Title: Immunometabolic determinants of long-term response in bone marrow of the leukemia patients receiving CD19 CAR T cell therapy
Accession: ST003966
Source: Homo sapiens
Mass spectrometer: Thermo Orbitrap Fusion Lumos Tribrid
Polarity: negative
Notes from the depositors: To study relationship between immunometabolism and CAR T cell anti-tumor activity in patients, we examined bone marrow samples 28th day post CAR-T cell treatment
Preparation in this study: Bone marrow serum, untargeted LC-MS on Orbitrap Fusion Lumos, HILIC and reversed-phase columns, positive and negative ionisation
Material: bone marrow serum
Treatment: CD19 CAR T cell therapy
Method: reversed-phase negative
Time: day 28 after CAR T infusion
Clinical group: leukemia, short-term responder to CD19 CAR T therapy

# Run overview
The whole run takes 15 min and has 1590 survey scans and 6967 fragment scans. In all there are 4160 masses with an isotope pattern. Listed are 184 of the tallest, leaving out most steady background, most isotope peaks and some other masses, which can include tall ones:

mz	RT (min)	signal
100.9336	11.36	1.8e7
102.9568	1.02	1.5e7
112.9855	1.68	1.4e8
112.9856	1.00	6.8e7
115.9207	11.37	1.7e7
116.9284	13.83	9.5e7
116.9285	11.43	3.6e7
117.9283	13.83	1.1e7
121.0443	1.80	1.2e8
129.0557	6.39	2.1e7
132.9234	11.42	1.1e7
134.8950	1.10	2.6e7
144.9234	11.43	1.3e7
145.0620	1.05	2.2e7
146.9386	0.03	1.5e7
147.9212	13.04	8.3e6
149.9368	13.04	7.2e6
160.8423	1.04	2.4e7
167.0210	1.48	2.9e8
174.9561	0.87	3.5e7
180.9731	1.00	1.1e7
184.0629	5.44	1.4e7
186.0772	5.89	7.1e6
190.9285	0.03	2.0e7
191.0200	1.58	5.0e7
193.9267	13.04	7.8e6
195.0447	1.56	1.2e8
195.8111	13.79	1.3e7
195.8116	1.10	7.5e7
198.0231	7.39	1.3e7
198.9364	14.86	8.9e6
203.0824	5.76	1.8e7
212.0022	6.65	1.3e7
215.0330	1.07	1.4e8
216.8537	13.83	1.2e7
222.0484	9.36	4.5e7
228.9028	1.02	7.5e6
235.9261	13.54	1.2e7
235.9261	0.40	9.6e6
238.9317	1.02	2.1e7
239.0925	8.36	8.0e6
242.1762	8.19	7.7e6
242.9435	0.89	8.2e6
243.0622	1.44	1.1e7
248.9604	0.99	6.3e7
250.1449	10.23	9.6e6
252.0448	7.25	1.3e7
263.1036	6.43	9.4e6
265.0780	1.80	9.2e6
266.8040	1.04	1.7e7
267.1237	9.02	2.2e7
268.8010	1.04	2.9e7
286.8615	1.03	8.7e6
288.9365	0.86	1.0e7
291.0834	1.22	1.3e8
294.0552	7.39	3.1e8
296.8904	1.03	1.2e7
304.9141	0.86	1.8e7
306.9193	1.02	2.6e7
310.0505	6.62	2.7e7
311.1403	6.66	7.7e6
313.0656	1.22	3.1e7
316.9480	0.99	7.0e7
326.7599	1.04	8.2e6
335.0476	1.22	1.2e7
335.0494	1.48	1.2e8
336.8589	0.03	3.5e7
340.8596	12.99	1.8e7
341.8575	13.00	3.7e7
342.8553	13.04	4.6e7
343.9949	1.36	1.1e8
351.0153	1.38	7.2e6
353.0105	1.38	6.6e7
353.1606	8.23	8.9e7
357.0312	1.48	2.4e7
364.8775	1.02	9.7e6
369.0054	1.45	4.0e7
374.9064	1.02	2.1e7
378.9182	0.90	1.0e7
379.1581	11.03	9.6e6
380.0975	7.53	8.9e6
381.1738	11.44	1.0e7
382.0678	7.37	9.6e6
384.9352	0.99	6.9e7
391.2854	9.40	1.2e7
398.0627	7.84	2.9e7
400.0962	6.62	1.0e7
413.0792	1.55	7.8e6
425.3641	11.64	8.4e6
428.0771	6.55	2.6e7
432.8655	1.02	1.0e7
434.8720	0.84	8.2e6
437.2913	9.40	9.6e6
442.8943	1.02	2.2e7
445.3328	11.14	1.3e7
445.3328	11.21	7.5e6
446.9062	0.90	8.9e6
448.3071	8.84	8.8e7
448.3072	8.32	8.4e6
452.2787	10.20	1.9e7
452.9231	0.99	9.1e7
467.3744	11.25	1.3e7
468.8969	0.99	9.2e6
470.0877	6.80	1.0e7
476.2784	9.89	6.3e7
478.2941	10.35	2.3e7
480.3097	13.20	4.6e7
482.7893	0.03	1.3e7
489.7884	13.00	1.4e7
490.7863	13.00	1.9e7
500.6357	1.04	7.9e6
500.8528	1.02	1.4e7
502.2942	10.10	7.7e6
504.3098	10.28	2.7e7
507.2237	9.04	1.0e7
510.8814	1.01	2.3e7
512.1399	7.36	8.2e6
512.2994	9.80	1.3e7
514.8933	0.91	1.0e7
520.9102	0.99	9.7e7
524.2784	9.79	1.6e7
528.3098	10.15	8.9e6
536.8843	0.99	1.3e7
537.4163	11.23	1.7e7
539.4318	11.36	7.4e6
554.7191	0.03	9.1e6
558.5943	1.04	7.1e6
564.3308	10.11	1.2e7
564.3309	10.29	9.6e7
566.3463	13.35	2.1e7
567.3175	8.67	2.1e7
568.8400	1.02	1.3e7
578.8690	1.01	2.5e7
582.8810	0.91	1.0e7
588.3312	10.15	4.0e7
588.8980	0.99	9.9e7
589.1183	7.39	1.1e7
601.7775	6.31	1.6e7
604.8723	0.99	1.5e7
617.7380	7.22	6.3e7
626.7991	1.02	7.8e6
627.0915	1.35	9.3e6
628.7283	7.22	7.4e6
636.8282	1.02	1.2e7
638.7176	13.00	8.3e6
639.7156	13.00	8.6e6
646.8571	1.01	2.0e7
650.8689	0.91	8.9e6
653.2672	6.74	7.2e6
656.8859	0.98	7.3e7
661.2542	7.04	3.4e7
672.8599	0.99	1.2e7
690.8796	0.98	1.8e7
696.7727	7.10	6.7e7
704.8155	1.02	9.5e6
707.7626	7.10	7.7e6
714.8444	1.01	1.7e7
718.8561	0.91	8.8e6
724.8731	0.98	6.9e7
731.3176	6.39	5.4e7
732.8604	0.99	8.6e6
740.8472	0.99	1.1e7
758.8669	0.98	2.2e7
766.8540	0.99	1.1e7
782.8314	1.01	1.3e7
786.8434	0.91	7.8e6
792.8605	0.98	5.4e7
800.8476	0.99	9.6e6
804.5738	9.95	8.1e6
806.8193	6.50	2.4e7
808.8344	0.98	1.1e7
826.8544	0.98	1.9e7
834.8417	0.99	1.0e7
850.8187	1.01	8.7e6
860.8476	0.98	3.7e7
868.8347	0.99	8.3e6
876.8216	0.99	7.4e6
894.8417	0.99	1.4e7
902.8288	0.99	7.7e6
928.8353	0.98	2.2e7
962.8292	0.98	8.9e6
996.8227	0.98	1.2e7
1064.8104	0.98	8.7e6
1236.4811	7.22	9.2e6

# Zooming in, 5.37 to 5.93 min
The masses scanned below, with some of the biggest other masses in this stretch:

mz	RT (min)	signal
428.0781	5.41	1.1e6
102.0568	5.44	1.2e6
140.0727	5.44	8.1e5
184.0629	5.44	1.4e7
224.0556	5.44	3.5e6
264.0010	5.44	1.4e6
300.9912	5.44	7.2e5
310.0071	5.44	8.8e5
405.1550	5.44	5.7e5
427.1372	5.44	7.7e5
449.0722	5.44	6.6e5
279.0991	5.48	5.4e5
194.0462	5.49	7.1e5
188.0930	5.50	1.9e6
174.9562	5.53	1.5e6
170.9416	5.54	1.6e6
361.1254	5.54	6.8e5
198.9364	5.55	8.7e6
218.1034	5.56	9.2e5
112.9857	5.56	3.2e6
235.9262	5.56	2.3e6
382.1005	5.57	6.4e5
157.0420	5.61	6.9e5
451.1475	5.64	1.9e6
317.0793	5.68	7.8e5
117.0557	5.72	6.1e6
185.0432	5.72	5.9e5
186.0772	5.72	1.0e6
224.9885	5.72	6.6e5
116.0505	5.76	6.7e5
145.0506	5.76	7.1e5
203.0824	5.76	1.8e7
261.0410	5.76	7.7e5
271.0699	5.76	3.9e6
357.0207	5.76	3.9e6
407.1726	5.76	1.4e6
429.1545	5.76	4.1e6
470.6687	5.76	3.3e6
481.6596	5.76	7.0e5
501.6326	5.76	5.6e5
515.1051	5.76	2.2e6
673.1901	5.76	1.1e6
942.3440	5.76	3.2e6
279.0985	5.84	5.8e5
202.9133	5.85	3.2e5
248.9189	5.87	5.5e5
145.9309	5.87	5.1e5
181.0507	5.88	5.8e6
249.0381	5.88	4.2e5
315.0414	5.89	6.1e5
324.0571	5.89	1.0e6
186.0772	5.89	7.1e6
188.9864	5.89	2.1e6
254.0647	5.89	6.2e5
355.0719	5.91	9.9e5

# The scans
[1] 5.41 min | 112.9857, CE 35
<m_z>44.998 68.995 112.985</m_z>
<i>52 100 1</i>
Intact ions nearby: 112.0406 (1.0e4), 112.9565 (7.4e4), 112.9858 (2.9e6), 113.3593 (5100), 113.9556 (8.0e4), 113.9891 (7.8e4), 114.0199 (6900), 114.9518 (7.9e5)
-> [M-H]- of C2HF3O2, probably Trifluoroacetic acid, O=C(O)C(F)(F)F. Confidence 0.81. Class: Carboxylic acids and derivatives.
Annotated peaks: 68.995 CF3- (loss of CO2) | 112.985 C2F3O2- precursor
Possible structures for C2HF3O2 [M-H]- (probability): 81% Trifluoroacetic acid, O=C(O)C(F)(F)F | 19% none of these

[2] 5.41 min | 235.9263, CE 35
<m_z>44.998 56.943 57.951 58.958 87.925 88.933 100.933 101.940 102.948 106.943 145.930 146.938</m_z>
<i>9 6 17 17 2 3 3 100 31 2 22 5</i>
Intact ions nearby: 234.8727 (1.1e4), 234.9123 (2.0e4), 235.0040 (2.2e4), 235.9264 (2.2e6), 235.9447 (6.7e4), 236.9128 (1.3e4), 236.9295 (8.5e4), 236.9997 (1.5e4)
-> Likely inorganic or metal-containing ion. Confidence 0.80.

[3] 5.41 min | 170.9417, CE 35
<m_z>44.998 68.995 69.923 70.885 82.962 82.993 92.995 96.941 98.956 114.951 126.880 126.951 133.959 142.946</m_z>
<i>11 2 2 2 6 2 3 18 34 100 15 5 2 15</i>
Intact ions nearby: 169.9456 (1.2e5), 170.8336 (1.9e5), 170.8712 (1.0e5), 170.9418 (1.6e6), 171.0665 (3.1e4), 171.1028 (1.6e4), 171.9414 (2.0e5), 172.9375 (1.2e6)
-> Likely inorganic or metal-containing ion. Confidence 0.80.

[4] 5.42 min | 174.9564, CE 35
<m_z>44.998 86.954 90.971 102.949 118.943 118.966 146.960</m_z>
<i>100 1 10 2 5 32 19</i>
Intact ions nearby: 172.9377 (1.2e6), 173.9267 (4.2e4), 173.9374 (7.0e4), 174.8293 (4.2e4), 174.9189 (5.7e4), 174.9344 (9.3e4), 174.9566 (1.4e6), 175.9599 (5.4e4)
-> Likely inorganic or metal-containing ion. Confidence 0.80.

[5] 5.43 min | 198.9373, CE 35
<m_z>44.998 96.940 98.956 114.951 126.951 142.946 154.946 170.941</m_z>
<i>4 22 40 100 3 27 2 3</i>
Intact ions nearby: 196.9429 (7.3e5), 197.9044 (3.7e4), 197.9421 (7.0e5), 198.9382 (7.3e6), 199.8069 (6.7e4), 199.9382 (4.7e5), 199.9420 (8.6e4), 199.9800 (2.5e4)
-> Likely inorganic or metal-containing ion. Confidence 0.80.

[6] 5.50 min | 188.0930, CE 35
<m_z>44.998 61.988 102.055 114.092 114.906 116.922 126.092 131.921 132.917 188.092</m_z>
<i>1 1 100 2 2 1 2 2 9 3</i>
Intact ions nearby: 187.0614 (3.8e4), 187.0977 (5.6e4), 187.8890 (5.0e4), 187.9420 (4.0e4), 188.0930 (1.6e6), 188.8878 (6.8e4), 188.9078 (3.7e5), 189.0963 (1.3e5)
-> C8H14NO4-; most likely C8H15NO4 as [M-H]-. No structure assigned. Confidence 0.98.
Annotated peaks: 102.055 C4H8NO2- (loss of C4H6O2) | 188.092 C8H14NO4- precursor

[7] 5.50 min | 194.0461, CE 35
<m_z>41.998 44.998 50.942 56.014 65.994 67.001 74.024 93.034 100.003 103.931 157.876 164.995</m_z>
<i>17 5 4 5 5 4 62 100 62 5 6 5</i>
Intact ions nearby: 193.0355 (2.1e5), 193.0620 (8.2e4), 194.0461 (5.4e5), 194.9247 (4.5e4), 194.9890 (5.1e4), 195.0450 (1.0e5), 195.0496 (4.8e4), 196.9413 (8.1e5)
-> [M-H]- of 4-Hydroxyhippuric acid (C9H9NO4); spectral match. O=C(O)CNC(=O)c1ccc(O)cc1.
Annotated peaks: 41.998 CNO- cyanate | 56.014 C2H2NO- | 74.024 C2H4NO2- glycinate | 93.034 C6H5O- from *c1ccc(O)cc1 | 100.003 C3H2NO3- (loss of C6H6O)

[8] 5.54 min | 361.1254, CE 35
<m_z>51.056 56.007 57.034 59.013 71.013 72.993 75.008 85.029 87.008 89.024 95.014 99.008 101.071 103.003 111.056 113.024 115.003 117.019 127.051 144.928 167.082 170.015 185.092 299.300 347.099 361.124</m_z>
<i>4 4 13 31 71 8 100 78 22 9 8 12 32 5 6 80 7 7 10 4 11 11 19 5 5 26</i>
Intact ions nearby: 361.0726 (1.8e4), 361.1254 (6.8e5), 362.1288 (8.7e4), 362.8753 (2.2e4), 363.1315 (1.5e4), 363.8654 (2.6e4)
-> Tentative composition C14H21N2O9-. Confidence 0.58.
Annotated peaks: 57.034 C3H5O- | 59.013 C2H3O2- | 71.013 C3H3O2- | 72.993 C2HO3- | 75.008 C2H3O3- | 85.029 C4H5O2- | 87.008 C3H3O3- | 89.024 C3H5O3- | 95.014 C5H3O2- | 99.008 C4H3O3- | 101.071 C4H9N2O- | 103.003 C3H3O4- | 111.056 C5H7N2O- | 113.024 C5H5O3- | 115.003 C4H3O4- | 117.019 C4H5O4- | 127.051 C5H7N2O2- | 167.082 C8H11N2O2- | 185.092 C8H13N2O3- | 361.124 C14H21N2O9- precursor

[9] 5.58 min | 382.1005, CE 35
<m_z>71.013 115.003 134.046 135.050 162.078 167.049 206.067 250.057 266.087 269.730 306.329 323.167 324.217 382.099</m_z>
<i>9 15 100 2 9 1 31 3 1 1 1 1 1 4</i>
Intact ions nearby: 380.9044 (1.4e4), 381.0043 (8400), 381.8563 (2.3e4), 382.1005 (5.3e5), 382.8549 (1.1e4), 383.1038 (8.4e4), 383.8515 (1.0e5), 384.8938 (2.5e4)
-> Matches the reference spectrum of S-N6-succinyladenosine. Formula C14H17N5O8, ion [M-H]-, structure n1cnc2c(ncn2C2OC(CO)C(O)C2O)c1NC(CC(=O)O)C(=O)O. Belongs to Purine nucleosides.
Annotated peaks: 71.013 C3H3O2- | 115.003 C4H3O4- from *C(CC(=O)O)C(=O)O | 134.046 C5H4N5- deprotonated adenine | 162.078 C7H8N5- | 206.067 C8H8N5O2- | 250.057 C9H8N5O4- from *n1cnc2c(NC(CC(=O)O)C(=O)O)ncnc21 | 382.099 C14H16N5O8- precursor

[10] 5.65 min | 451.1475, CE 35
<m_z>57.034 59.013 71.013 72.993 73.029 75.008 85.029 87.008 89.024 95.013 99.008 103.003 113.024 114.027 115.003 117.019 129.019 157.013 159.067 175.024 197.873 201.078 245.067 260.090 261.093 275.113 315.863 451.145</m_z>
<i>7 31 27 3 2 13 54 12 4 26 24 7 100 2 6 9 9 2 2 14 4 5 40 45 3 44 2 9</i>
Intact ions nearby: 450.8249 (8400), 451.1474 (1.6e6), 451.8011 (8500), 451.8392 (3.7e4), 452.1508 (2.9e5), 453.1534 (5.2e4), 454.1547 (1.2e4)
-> C19H23N4O9-; most likely C19H24N4O9 as [M-H]-. No structure assigned. Confidence 0.96. Class: Organooxygen compounds.
Annotated peaks: 57.034 C3H5O- | 59.013 C2H3O2- | 71.013 C3H3O2- | 75.008 C2H3O3- | 85.029 C4H5O2- | 87.008 C3H3O3- | 95.013 C5H3O2- | 99.008 C4H3O3- | 103.003 C3H3O4- | 113.024 C5H5O3- | 115.003 C4H3O4- | 117.019 C4H5O4- | 129.019 C5H5O4- | 175.024 C6H7O6- | 201.078 C10H9N4O- | 245.067 C11H9N4O3- | 260.090 C12H12N4O3-• | 275.113 C13H15N4O3- | 451.145 C19H23N4O9- precursor
Possible structures for C19H24N4O9 [M-H]- (probability): 9% COc1cc(Cc2cnc(N)nc2N)cc(OC)c1OC1OC(C(=O)O)C(O)C(O)C1O (in silico) | 3% COc1cc(Cc2cnc(N)nc2N)cc(OC2OC(C(=O)O)C(O)C(O)C2O)c1OC (in silico) | 88% none of these

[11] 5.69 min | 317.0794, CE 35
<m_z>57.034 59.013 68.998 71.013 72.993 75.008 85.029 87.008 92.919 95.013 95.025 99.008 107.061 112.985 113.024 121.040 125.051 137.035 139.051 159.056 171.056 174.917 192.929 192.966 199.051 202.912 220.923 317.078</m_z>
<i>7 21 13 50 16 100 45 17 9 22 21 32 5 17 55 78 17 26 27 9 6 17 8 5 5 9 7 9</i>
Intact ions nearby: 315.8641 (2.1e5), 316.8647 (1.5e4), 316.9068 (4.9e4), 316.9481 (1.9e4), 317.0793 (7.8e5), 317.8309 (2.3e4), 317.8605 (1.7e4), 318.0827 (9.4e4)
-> No annotation.

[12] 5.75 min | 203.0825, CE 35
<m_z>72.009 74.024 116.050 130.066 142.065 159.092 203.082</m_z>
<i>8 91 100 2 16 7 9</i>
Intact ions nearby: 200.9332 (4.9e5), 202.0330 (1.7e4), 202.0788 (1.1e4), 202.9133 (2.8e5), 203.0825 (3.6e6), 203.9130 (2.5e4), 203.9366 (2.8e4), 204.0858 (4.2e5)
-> Tryptophan, C11H12N2O2, [M-H]-, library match (level 2). SMILES [nH]1cc(CC(N)C(=O)O)c2ccccc12.
Annotated peaks: 72.009 C2H2NO2- | 74.024 C2H4NO2- glycinate | 116.050 C8H6N- from *c1c[nH]c2ccccc12 | 142.065 C10H8N- (loss of CH3NO2) | 159.092 C10H11N2- (loss of CO2) | 203.082 C11H11N2O2- precursor

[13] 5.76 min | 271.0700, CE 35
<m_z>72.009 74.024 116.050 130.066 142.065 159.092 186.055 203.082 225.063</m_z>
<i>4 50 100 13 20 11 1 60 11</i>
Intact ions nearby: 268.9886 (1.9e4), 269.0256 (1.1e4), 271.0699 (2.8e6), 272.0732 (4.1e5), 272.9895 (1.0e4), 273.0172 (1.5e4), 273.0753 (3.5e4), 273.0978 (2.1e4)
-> Elutes with scan 12, and the two masses fit one molecule, C11H12N2O2, as [M-H]- there and [M-H+HCOONa]- here. The ion is then C12H12N2NaO4-.
Annotated peaks: 74.024 C2H4NO2- | 116.050 C8H6N- | 130.066 C9H8N- | 142.065 C10H8N- | 159.092 C10H11N2- | 203.082 C11H11N2O2- (loss of CHNaO2) | 225.063 C11H10N2NaO2- (loss of CH2O2)

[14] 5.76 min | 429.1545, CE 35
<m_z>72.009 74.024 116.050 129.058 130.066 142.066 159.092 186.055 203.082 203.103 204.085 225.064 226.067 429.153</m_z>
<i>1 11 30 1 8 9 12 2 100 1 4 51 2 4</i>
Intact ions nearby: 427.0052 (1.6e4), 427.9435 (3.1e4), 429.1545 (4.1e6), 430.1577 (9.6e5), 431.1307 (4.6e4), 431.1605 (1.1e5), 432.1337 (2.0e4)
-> Appears at about the same time as scan 12, and together they fit one molecule, C11H12N2O2, as [M-H]- there and [2M+Na-2H]- here. The ion is then C22H22N4NaO4-.
Annotated peaks: 74.024 C2H4NO2- | 116.050 C8H6N- | 130.066 C9H8N- | 142.066 C10H8N- | 159.092 C10H11N2- | 203.082 C11H11N2O2- | 225.064 C11H10N2NaO2- | 429.153 C22H22N4NaO4- precursor

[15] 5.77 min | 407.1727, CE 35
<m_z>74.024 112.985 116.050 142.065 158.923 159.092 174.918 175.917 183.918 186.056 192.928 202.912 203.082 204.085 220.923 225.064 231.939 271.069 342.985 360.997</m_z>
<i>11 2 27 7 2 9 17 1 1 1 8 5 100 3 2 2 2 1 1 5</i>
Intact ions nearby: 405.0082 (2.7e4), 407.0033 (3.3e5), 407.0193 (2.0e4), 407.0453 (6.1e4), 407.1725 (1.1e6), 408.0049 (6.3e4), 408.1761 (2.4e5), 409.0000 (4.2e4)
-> Appears at about the same time as scan 12, and the two masses fit one molecule, C11H12N2O2, as [M-H]- there and [2M-H]- here. The ion is then C22H23N4O4-.
Annotated peaks: 74.024 C2H4NO2- | 116.050 C8H6N- | 142.065 C10H8N- | 159.092 C10H11N2- | 203.082 C11H11N2O2-

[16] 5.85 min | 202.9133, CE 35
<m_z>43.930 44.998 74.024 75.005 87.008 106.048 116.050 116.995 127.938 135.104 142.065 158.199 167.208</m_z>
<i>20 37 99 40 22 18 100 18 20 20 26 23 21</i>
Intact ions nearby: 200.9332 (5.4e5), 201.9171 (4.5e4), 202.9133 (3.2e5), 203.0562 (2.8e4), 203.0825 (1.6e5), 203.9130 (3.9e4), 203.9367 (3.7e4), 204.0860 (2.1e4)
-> Unassigned.

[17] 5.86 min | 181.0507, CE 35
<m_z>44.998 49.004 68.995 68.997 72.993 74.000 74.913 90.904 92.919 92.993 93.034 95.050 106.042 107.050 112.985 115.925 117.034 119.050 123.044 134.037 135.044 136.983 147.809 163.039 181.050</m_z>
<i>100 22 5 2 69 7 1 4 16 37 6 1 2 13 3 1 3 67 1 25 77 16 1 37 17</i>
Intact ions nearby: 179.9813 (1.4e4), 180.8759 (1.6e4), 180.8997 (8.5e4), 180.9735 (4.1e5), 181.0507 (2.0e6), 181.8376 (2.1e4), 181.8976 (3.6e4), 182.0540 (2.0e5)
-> Tentative: Hydroxyphenyllactic acid (C9H10O4, [M-H]-), O=C(O)C(O)Cc1ccc(O)cc1, or a close isomer. The spectrum does not separate it from 4-Hydroxyphenyllactic acid (CC(O)(C(=O)O)c1ccc(O)cc1).
Annotated peaks: 44.998 CHO2- | 72.993 C2HO3- | 93.034 C6H5O- (loss of C3H4O3) | 107.050 C7H7O- (loss of C2H2O3) | 117.034 C8H5O- (loss of CH2O2 + H2O) | 119.050 C8H7O- (loss of CH2O3) | 123.044 C7H7O2- (loss of C2H2O2) | 134.037 C8H6O2-• | 135.044 C8H7O2- (loss of CH2O2) | 163.039 C9H7O3- (loss of H2O) | 181.050 C9H9O4- precursor

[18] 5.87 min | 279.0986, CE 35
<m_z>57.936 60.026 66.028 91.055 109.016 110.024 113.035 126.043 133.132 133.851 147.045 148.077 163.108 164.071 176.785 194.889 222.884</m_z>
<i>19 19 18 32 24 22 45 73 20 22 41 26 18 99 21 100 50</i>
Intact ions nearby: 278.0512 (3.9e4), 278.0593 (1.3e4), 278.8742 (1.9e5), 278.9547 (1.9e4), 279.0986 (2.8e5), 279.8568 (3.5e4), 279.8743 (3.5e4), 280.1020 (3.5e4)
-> C13H15N2O5-; most likely C13H16N2O5 as [M-H]-. No structure assigned. Confidence 0.94. Class: Carboxylic acids and derivatives.
Annotated peaks: 91.055 C7H7- | 109.016 C5H3NO2-• | 110.024 C5H4NO2- | 113.035 C4H5N2O2- | 126.043 C5H6N2O2-• | 147.045 C9H7O2- | 148.077 C9H10NO- | 164.071 C9H10NO2-

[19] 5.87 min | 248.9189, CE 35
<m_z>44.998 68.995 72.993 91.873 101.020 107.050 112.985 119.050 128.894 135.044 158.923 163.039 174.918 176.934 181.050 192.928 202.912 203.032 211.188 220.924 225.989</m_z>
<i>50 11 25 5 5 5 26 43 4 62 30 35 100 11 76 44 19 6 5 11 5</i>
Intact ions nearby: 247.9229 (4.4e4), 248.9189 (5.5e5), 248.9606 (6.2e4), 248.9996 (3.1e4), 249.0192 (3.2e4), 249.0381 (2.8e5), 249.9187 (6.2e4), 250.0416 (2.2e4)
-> Likely inorganic or metal-containing ion. This scan alone may not settle the call. Confidence 0.78.

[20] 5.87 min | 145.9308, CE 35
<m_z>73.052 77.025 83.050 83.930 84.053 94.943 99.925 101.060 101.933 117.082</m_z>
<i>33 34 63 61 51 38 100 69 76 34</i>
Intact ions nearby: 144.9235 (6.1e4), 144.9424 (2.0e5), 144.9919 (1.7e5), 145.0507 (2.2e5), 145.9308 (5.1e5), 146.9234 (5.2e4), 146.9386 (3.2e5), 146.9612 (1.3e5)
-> Likely inorganic or metal-containing ion. Confidence 0.80.

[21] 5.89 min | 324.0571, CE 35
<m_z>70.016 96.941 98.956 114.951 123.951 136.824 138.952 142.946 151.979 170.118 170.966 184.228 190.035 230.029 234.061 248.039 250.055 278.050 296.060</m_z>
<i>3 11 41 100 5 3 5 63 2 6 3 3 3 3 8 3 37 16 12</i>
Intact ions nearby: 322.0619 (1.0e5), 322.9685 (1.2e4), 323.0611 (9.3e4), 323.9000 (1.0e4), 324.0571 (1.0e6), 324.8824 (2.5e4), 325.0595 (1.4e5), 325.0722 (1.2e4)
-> Likely inorganic or metal-containing ion. Confidence 0.80.

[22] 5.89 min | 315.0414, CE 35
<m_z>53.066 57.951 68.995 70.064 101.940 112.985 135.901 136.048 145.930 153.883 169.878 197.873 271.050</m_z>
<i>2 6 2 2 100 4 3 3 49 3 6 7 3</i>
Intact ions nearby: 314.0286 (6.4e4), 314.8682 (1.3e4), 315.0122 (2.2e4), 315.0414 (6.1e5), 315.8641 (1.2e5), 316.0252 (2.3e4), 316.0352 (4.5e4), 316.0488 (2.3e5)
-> Likely inorganic or metal-containing ion. Confidence 0.80.

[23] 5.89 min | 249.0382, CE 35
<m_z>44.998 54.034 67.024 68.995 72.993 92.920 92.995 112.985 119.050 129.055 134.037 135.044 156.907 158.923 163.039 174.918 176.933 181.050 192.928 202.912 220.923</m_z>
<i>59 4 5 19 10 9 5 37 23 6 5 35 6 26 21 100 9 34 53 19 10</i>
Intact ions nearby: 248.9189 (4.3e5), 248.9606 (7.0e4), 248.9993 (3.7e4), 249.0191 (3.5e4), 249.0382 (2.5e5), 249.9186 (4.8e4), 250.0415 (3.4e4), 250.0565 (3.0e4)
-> Appears at about the same time as scan 17, and the two masses fit one molecule, C9H10O4, as [M-H]- there and [M-H+HCOONa]- here. The ion is then C10H10NaO6-.
Annotated peaks: 44.998 CHO2- | 68.995 CH2NaO2- | 72.993 C2HO3- | 92.995 C3H2NaO2- | 112.985 C2H2NaO4- | 119.050 C8H7O- | 129.055 C6H9O3- | 135.044 C8H7O2- | 163.039 C9H7O3- (loss of CH3NaO3) | 181.050 C9H9O4- (loss of CHNaO2)

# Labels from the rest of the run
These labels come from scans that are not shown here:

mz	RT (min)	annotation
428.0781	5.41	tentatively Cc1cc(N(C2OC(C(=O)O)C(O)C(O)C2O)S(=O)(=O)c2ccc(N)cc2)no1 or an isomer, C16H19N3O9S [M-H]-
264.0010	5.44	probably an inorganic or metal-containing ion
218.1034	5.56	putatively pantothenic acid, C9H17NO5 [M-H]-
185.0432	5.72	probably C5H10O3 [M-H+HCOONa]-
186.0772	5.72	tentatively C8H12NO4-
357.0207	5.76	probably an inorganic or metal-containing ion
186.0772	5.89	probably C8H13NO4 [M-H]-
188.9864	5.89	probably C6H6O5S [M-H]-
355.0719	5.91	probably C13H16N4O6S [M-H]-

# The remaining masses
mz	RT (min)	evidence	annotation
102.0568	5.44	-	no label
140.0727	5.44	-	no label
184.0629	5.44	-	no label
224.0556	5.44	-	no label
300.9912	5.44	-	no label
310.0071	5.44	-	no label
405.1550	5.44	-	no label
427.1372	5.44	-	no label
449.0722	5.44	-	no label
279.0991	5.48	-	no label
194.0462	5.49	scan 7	putatively 4-Hydroxyhippuric acid, C9H9NO4 [M-H]-
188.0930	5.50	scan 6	probably C8H15NO4 [M-H]-
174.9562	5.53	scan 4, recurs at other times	probably an inorganic or metal-containing ion (perhaps background, or a peak's tail)
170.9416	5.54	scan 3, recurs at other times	probably an inorganic or metal-containing ion (perhaps background, or a peak's tail)
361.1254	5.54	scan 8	tentatively C14H21N2O9-
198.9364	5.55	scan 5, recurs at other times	probably an inorganic or metal-containing ion (perhaps background, or a peak's tail)
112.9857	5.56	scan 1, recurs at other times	likely Trifluoroacetic acid, C2HF3O2 [M-H]-, usually a lab contaminant (perhaps background, or a peak's tail)
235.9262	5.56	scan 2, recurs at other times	probably an inorganic or metal-containing ion (perhaps background, or a peak's tail)
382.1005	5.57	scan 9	putatively S-N6-succinyladenosine, C14H17N5O8 [M-H]-
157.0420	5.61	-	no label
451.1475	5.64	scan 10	probably C19H24N4O9 [M-H]-
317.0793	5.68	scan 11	no label
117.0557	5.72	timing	probably [M-H]- of the molecule that gives 185.0432 (C5H10O3)
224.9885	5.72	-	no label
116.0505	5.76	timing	probably an in-source fragment of the molecule that gives 203.0824 (putatively Tryptophan)
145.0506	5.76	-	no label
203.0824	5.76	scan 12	putatively Tryptophan, C11H12N2O2 [M-H]-
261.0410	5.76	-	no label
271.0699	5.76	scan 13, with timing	probably [M-H+HCOONa]- of the molecule that gives 203.0824 (putatively Tryptophan)
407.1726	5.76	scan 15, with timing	probably [2M-H]- of the molecule that gives 203.0824 (putatively Tryptophan)
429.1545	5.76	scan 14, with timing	probably [2M+Na-2H]- of the molecule that gives 203.0824 (putatively Tryptophan)
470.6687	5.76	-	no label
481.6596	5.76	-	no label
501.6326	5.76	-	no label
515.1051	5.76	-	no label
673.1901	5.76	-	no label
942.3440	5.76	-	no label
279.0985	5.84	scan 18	probably C13H16N2O5 [M-H]-
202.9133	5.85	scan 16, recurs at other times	no label (perhaps background, or a peak's tail)
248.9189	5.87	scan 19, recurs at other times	probably an inorganic or metal-containing ion (perhaps background, or a peak's tail)
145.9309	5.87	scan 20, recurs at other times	probably an inorganic or metal-containing ion (perhaps background, or a peak's tail)
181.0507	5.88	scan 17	tentatively Hydroxyphenyllactic acid or an isomer, C9H10O4 [M-H]-
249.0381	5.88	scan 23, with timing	probably [M-H+HCOONa]- of the molecule that gives 181.0507 (tentatively Hydroxyphenyllactic acid or an isomer)
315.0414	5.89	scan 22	probably an inorganic or metal-containing ion
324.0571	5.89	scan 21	probably an inorganic or metal-containing ion
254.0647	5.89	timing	probably [M-H+HCOONa]- of the molecule that gives 186.0772 (C8H13NO4)

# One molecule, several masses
- At 5.72 min, 2 masses probably come from one molecule, C5H10O3: 185.0432 [M-H+HCOONa]- and 117.0557 [M-H]-.
- At 5.76 min, 5 masses probably come from one molecule, putatively Tryptophan (C11H12N2O2): 203.0824 [M-H]-, 271.0699 [M-H+HCOONa]-, 407.1726 [2M-H]-, 429.1545 [2M+Na-2H]- and 116.0505 fragment.
- At 5.88 min, 2 masses probably come from one molecule, tentatively Hydroxyphenyllactic acid or an isomer (C9H10O4): 181.0507 [M-H]- and 249.0381 [M-H+HCOONa]-.
- At 5.89 min, 2 masses probably come from one molecule, C8H13NO4: 186.0772 [M-H]- and 254.0647 [M-H+HCOONa]-.